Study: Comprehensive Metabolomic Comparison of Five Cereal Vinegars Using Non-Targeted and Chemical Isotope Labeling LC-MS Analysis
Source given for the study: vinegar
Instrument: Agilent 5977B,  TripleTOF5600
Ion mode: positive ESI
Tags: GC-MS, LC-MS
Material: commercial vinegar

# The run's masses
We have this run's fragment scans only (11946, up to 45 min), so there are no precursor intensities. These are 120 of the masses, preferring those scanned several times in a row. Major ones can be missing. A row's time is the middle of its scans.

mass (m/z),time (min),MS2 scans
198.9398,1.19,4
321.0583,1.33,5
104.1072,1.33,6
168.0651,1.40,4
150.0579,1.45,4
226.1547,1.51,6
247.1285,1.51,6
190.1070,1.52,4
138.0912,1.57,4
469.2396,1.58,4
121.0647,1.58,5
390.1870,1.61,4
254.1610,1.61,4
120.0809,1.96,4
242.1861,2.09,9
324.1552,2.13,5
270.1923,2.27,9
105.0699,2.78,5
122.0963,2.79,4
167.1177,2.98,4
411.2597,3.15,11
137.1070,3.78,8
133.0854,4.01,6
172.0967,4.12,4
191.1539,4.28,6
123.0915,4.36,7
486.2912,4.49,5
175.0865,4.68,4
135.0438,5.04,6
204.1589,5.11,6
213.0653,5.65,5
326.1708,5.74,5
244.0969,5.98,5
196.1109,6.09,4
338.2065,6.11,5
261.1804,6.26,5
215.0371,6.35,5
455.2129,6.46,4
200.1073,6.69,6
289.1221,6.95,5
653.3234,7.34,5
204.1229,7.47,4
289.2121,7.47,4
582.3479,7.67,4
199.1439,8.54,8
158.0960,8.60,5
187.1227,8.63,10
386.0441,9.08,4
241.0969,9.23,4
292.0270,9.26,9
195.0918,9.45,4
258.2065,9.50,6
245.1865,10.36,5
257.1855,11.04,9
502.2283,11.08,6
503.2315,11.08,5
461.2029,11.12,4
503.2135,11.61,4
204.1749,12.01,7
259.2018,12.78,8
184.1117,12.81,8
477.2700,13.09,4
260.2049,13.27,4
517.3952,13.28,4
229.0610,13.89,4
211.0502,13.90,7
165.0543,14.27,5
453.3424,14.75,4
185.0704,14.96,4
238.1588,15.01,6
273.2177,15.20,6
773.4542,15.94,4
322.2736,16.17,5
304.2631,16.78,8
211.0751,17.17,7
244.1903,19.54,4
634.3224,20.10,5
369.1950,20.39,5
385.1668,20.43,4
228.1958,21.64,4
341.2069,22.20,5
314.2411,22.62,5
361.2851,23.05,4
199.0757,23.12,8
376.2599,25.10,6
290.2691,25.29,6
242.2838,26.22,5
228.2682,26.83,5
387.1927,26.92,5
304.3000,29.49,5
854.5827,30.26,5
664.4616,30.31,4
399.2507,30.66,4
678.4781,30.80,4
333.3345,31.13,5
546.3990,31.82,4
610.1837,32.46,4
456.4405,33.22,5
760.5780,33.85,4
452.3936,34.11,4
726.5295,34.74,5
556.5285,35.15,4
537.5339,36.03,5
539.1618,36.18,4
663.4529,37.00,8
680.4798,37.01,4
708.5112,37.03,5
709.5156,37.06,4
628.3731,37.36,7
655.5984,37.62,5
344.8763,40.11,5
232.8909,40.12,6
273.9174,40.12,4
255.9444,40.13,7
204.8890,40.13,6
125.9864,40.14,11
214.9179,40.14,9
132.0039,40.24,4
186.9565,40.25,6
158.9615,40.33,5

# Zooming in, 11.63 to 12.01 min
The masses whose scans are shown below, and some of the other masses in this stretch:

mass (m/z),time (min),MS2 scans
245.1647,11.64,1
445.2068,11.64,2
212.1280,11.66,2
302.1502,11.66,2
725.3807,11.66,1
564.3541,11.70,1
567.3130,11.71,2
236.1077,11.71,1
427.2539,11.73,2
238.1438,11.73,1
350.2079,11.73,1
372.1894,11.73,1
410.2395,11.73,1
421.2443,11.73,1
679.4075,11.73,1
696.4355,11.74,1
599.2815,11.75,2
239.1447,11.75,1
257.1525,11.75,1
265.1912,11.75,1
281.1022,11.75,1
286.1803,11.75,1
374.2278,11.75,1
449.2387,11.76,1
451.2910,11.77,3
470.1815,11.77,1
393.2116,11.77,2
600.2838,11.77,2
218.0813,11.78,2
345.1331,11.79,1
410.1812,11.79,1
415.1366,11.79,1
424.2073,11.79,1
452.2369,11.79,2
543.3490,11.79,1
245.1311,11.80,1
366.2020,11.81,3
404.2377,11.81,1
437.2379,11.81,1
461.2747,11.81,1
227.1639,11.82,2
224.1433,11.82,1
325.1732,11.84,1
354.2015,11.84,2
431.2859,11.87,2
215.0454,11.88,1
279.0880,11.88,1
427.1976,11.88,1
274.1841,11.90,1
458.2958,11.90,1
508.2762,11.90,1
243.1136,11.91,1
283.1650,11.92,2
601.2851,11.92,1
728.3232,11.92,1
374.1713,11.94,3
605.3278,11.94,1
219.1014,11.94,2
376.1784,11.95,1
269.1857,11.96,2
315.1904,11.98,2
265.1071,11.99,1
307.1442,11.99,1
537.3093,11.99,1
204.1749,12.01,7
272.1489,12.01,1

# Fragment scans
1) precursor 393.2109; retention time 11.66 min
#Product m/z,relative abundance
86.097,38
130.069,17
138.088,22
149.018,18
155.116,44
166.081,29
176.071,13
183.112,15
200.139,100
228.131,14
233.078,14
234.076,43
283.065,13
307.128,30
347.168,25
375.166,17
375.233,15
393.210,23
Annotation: Fragment formulas: 307.128 C15H19N2O5+, 234.076 C12H12NO4+, 200.139 C9H18N3O2+, 183.112 C9H15N2O2+, 138.088 C3H12N3O3+, 86.097 C5H12N+. Likely formula C19H28N4O5 ([M+H]+, ion C19H29N4O5+). Confidence 0.71.
Candidates for C19H28N4O5 [M+H]+, with the chance of each:
  Leu-Asn-Phe, CC(C)CC(N)C(=O)NC(CC(N)=O)C(=O)NC(Cc1ccccc1)C(=O)O 0.12
  Gln-Val-Phe, CC(C)C(NC(=O)C(N)CCC(N)=O)C(=O)NC(Cc1ccccc1)C(=O)O 0.11
  Asn-Leu-Phe, CC(C)CC(NC(=O)C(N)CC(N)=O)C(=O)NC(Cc1ccccc1)C(=O)O 0.10
  Asn-Ile-Phe, CCC(C)C(NC(=O)C(N)CC(N)=O)C(=O)NC(Cc1ccccc1)C(=O)O 0.05
  something else 0.62

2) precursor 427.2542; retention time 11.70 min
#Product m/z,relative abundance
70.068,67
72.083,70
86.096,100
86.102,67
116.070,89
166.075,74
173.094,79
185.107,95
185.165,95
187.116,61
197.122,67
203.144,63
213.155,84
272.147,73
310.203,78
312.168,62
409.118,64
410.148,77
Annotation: Fragments with one fitting formula: 116.070 C5H10NO2+, 86.096 C5H12N+.

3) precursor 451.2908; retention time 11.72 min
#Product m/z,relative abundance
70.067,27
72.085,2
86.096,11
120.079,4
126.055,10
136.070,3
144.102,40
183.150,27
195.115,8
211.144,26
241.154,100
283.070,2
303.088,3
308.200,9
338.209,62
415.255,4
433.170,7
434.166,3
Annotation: Formula candidates: C23H39N4O5+ 0.10. Fragments with one fitting formula: 86.096 C5H12N+.

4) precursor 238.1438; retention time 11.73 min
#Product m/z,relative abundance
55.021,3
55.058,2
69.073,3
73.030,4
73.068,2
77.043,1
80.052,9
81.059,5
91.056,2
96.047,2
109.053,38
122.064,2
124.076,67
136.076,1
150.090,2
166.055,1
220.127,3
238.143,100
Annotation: Formula candidates: C13H20NO3+ 0.66. If right, neutral C13H19NO3, [M+H]+.

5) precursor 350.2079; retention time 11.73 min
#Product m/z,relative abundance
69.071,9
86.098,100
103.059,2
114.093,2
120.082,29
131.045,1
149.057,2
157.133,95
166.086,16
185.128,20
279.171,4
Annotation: Assigned ions: 185.128 C9H17N2O2+, 157.133 C8H17N2O+, 120.082 C8H10N+. The ion is C18H28N3O4+. Confidence 1.00. Class: Polypeptides.

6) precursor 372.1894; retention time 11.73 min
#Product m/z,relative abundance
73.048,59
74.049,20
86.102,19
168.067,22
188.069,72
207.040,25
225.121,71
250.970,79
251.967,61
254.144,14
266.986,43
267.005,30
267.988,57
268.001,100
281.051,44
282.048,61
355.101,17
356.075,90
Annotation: No annotation.

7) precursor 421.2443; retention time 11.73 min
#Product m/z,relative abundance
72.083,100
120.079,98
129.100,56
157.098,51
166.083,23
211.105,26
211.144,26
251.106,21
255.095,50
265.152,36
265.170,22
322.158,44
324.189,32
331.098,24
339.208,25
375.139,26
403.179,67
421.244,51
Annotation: Assigned ions: 265.152 C9H21N4O5+, 211.105 C5H15N4O5+, 157.098 C7H13N2O2+. Ion formula probably C21H33N4O5+.

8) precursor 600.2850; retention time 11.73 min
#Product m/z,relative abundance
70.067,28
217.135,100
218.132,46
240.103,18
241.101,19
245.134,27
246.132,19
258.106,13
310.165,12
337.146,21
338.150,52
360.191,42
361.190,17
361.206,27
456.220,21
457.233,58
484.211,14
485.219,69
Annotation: Likely formula C29H38N6O8 ([M+H]+, ion C29H39N6O8+). Confidence 0.86. Class: Polypeptides. What was isolated is the M+1 isotope of that ion.

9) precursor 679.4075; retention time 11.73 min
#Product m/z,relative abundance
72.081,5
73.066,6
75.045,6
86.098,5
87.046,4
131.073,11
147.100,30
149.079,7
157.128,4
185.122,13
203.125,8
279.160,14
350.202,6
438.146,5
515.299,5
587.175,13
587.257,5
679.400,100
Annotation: Fragments with one fitting formula: 86.098 C5H12N+, 75.045 C3H7O2+, 73.066 C4H9O+, 72.081 C4H10N+.

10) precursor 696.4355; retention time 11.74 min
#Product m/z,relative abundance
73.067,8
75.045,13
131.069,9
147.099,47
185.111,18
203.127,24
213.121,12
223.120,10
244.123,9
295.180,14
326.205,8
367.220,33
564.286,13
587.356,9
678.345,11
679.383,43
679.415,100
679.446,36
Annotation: Neutral losses: NH3 to 679.415. Fragments with one fitting formula: 75.045 C3H7O2+.

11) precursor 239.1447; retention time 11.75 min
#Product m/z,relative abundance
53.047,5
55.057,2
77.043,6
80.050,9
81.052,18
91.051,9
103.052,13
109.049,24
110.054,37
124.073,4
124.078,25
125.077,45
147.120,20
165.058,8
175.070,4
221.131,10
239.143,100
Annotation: No annotation.

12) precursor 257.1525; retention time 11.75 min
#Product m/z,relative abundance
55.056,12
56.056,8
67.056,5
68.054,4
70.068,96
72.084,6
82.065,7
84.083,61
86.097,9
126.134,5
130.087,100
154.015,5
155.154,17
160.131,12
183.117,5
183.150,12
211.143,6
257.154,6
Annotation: Fragments with one fitting formula: 155.154 C9H19N2+, 86.097 C5H12N+, 82.065 C5H8N+.

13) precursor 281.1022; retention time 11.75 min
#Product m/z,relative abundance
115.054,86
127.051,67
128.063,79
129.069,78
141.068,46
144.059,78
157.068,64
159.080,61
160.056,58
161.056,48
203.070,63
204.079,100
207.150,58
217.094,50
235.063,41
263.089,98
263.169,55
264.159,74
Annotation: Fragments with one fitting formula: 115.054 C9H7+.

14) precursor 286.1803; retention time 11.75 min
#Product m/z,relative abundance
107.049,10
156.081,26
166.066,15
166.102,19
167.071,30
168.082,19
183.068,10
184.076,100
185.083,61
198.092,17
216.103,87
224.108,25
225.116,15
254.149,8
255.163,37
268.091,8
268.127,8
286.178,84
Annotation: Fragments with one fitting formula: 156.081 C11H10N+.

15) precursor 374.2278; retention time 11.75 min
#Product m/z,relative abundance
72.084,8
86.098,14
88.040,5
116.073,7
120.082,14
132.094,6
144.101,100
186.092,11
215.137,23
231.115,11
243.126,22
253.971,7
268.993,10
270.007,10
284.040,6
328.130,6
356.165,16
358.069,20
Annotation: Fragments with one fitting formula: 120.082 C8H10N+, 88.040 C3H6NO2+, 86.098 C5H12N+.

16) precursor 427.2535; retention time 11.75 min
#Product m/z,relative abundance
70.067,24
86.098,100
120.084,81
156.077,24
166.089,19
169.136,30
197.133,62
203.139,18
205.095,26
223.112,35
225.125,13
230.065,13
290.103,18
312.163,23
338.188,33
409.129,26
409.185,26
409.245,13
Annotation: Neutral losses: H2O to 409.245.

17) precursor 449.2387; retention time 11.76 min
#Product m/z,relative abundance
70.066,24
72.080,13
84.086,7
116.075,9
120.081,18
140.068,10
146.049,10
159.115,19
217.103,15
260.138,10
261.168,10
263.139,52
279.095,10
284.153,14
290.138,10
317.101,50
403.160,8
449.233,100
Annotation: Fragments with one fitting formula: 120.081 C8H10N+, 72.080 C4H10N+, 70.066 C4H8N+.

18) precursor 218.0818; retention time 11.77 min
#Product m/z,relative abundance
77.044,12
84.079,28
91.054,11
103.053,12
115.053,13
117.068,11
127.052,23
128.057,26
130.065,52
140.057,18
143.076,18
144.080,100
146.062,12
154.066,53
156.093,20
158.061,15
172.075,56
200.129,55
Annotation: Ion formula probably C12H12NO3+. A better scan would help confirm this.

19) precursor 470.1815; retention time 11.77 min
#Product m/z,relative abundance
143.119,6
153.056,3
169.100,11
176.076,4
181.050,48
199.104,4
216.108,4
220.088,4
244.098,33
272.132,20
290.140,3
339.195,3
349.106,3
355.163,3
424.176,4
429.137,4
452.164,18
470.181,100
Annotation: Fragments with one fitting formula: 143.119 C7H15N2O+.

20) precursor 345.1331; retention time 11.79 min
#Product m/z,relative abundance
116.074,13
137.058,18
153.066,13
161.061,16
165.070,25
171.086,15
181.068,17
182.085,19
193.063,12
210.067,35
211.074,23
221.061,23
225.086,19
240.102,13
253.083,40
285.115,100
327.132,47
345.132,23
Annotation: Ion formula probably C19H21O6+. A better scan would help confirm this. Some main peaks are unassigned, so the spectrum may be mixed.

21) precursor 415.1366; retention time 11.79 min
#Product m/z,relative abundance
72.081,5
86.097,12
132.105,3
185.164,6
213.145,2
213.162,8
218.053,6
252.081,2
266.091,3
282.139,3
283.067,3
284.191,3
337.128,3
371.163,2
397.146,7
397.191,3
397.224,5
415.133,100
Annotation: Fragments with one fitting formula: 86.097 C5H12N+, 72.081 C4H10N+.

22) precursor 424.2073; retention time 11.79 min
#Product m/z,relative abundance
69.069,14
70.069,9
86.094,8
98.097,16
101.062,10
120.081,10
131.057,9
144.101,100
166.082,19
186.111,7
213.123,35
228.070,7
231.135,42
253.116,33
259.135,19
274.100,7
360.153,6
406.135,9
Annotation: Ion formula probably C20H30N3O7+. This ion alone may not settle the call. Confidence 0.68.

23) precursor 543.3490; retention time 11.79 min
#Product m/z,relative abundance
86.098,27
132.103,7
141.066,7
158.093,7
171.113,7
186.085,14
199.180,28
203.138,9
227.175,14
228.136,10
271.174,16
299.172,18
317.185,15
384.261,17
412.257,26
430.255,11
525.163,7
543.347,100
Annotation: Fragments with one fitting formula: 141.066 C6H9N2O2+, 132.103 C6H14NO2+, 86.098 C5H12N+.

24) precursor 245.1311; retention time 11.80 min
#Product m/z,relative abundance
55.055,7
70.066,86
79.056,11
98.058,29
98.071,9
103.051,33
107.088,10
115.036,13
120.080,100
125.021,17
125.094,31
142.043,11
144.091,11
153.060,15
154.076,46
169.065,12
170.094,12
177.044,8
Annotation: Fragments with one fitting formula: 55.055 C4H7+.

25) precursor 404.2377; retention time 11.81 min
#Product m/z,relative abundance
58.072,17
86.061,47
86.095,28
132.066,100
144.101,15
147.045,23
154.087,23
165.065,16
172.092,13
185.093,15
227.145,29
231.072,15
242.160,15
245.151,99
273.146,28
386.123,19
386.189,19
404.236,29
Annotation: Formula candidates: C18H34N3O7+ 0.13. Fragments with one fitting formula: 132.066 C5H10NO3+, 86.095 C5H12N+, 86.061 C4H8NO+.

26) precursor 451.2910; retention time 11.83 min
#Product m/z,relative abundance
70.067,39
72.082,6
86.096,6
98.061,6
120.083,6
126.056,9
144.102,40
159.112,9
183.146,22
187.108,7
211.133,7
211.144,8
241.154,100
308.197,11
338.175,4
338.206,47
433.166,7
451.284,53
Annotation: Fragments with one fitting formula: 126.056 C6H8NO2+, 86.096 C5H12N+, 72.082 C4H10N+.

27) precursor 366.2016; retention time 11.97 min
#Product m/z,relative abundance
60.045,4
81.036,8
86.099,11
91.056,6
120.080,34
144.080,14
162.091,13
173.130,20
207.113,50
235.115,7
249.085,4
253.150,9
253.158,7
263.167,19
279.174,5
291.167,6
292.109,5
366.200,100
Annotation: Fragments with one fitting formula: 60.045 C2H6NO+.

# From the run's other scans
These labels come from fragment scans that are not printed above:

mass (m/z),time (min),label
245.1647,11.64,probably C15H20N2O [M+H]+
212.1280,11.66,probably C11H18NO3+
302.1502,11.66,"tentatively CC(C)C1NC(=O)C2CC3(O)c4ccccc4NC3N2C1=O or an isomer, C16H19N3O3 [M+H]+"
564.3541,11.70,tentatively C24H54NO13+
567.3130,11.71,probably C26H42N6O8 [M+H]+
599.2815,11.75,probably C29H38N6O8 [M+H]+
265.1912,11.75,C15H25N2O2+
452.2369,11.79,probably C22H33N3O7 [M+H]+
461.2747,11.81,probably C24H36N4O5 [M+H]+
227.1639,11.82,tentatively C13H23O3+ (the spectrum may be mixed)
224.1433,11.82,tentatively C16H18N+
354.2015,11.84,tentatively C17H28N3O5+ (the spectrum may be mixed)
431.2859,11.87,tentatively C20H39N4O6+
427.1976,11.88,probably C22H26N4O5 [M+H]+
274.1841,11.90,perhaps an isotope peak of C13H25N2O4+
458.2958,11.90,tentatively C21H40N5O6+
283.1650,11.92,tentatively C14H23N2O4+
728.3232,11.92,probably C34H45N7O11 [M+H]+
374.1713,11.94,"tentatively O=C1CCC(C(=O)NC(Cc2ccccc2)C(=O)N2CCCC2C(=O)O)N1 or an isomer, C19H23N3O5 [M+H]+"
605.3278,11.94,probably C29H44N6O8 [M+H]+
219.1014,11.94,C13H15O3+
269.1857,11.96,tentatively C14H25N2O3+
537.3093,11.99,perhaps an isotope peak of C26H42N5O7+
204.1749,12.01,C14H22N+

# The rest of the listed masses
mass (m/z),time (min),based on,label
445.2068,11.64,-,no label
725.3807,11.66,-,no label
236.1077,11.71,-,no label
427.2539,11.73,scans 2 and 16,no label
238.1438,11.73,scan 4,no label
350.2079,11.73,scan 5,C18H28N3O4+
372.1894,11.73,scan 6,no label
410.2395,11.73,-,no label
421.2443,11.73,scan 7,tentatively C21H33N4O5+
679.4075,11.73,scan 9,no label
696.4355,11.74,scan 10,no label
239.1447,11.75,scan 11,no label
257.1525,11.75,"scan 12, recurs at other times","no label (perhaps background, or a peak's tail)"
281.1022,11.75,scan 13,no label
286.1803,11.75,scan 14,no label
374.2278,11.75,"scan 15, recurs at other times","no label (perhaps background, or a peak's tail)"
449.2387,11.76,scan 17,no label
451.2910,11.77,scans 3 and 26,no label
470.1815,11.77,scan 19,no label
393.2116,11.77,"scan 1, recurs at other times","probably C19H28N4O5 [M+H]+ (perhaps background, or a peak's tail)"
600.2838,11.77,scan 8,perhaps an isotope peak of C29H39N6O8+
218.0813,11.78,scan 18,tentatively C12H12NO3+
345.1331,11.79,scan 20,tentatively C19H21O6+ (the spectrum may be mixed)
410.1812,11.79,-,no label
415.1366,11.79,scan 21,no label
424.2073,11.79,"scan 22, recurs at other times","tentatively C20H30N3O7+ (perhaps background, or a peak's tail)"
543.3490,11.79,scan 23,no label
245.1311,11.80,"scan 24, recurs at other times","no label (perhaps background, or a peak's tail)"
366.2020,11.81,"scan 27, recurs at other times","no label (perhaps background, or a peak's tail)"
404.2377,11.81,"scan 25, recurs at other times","no label (perhaps background, or a peak's tail)"
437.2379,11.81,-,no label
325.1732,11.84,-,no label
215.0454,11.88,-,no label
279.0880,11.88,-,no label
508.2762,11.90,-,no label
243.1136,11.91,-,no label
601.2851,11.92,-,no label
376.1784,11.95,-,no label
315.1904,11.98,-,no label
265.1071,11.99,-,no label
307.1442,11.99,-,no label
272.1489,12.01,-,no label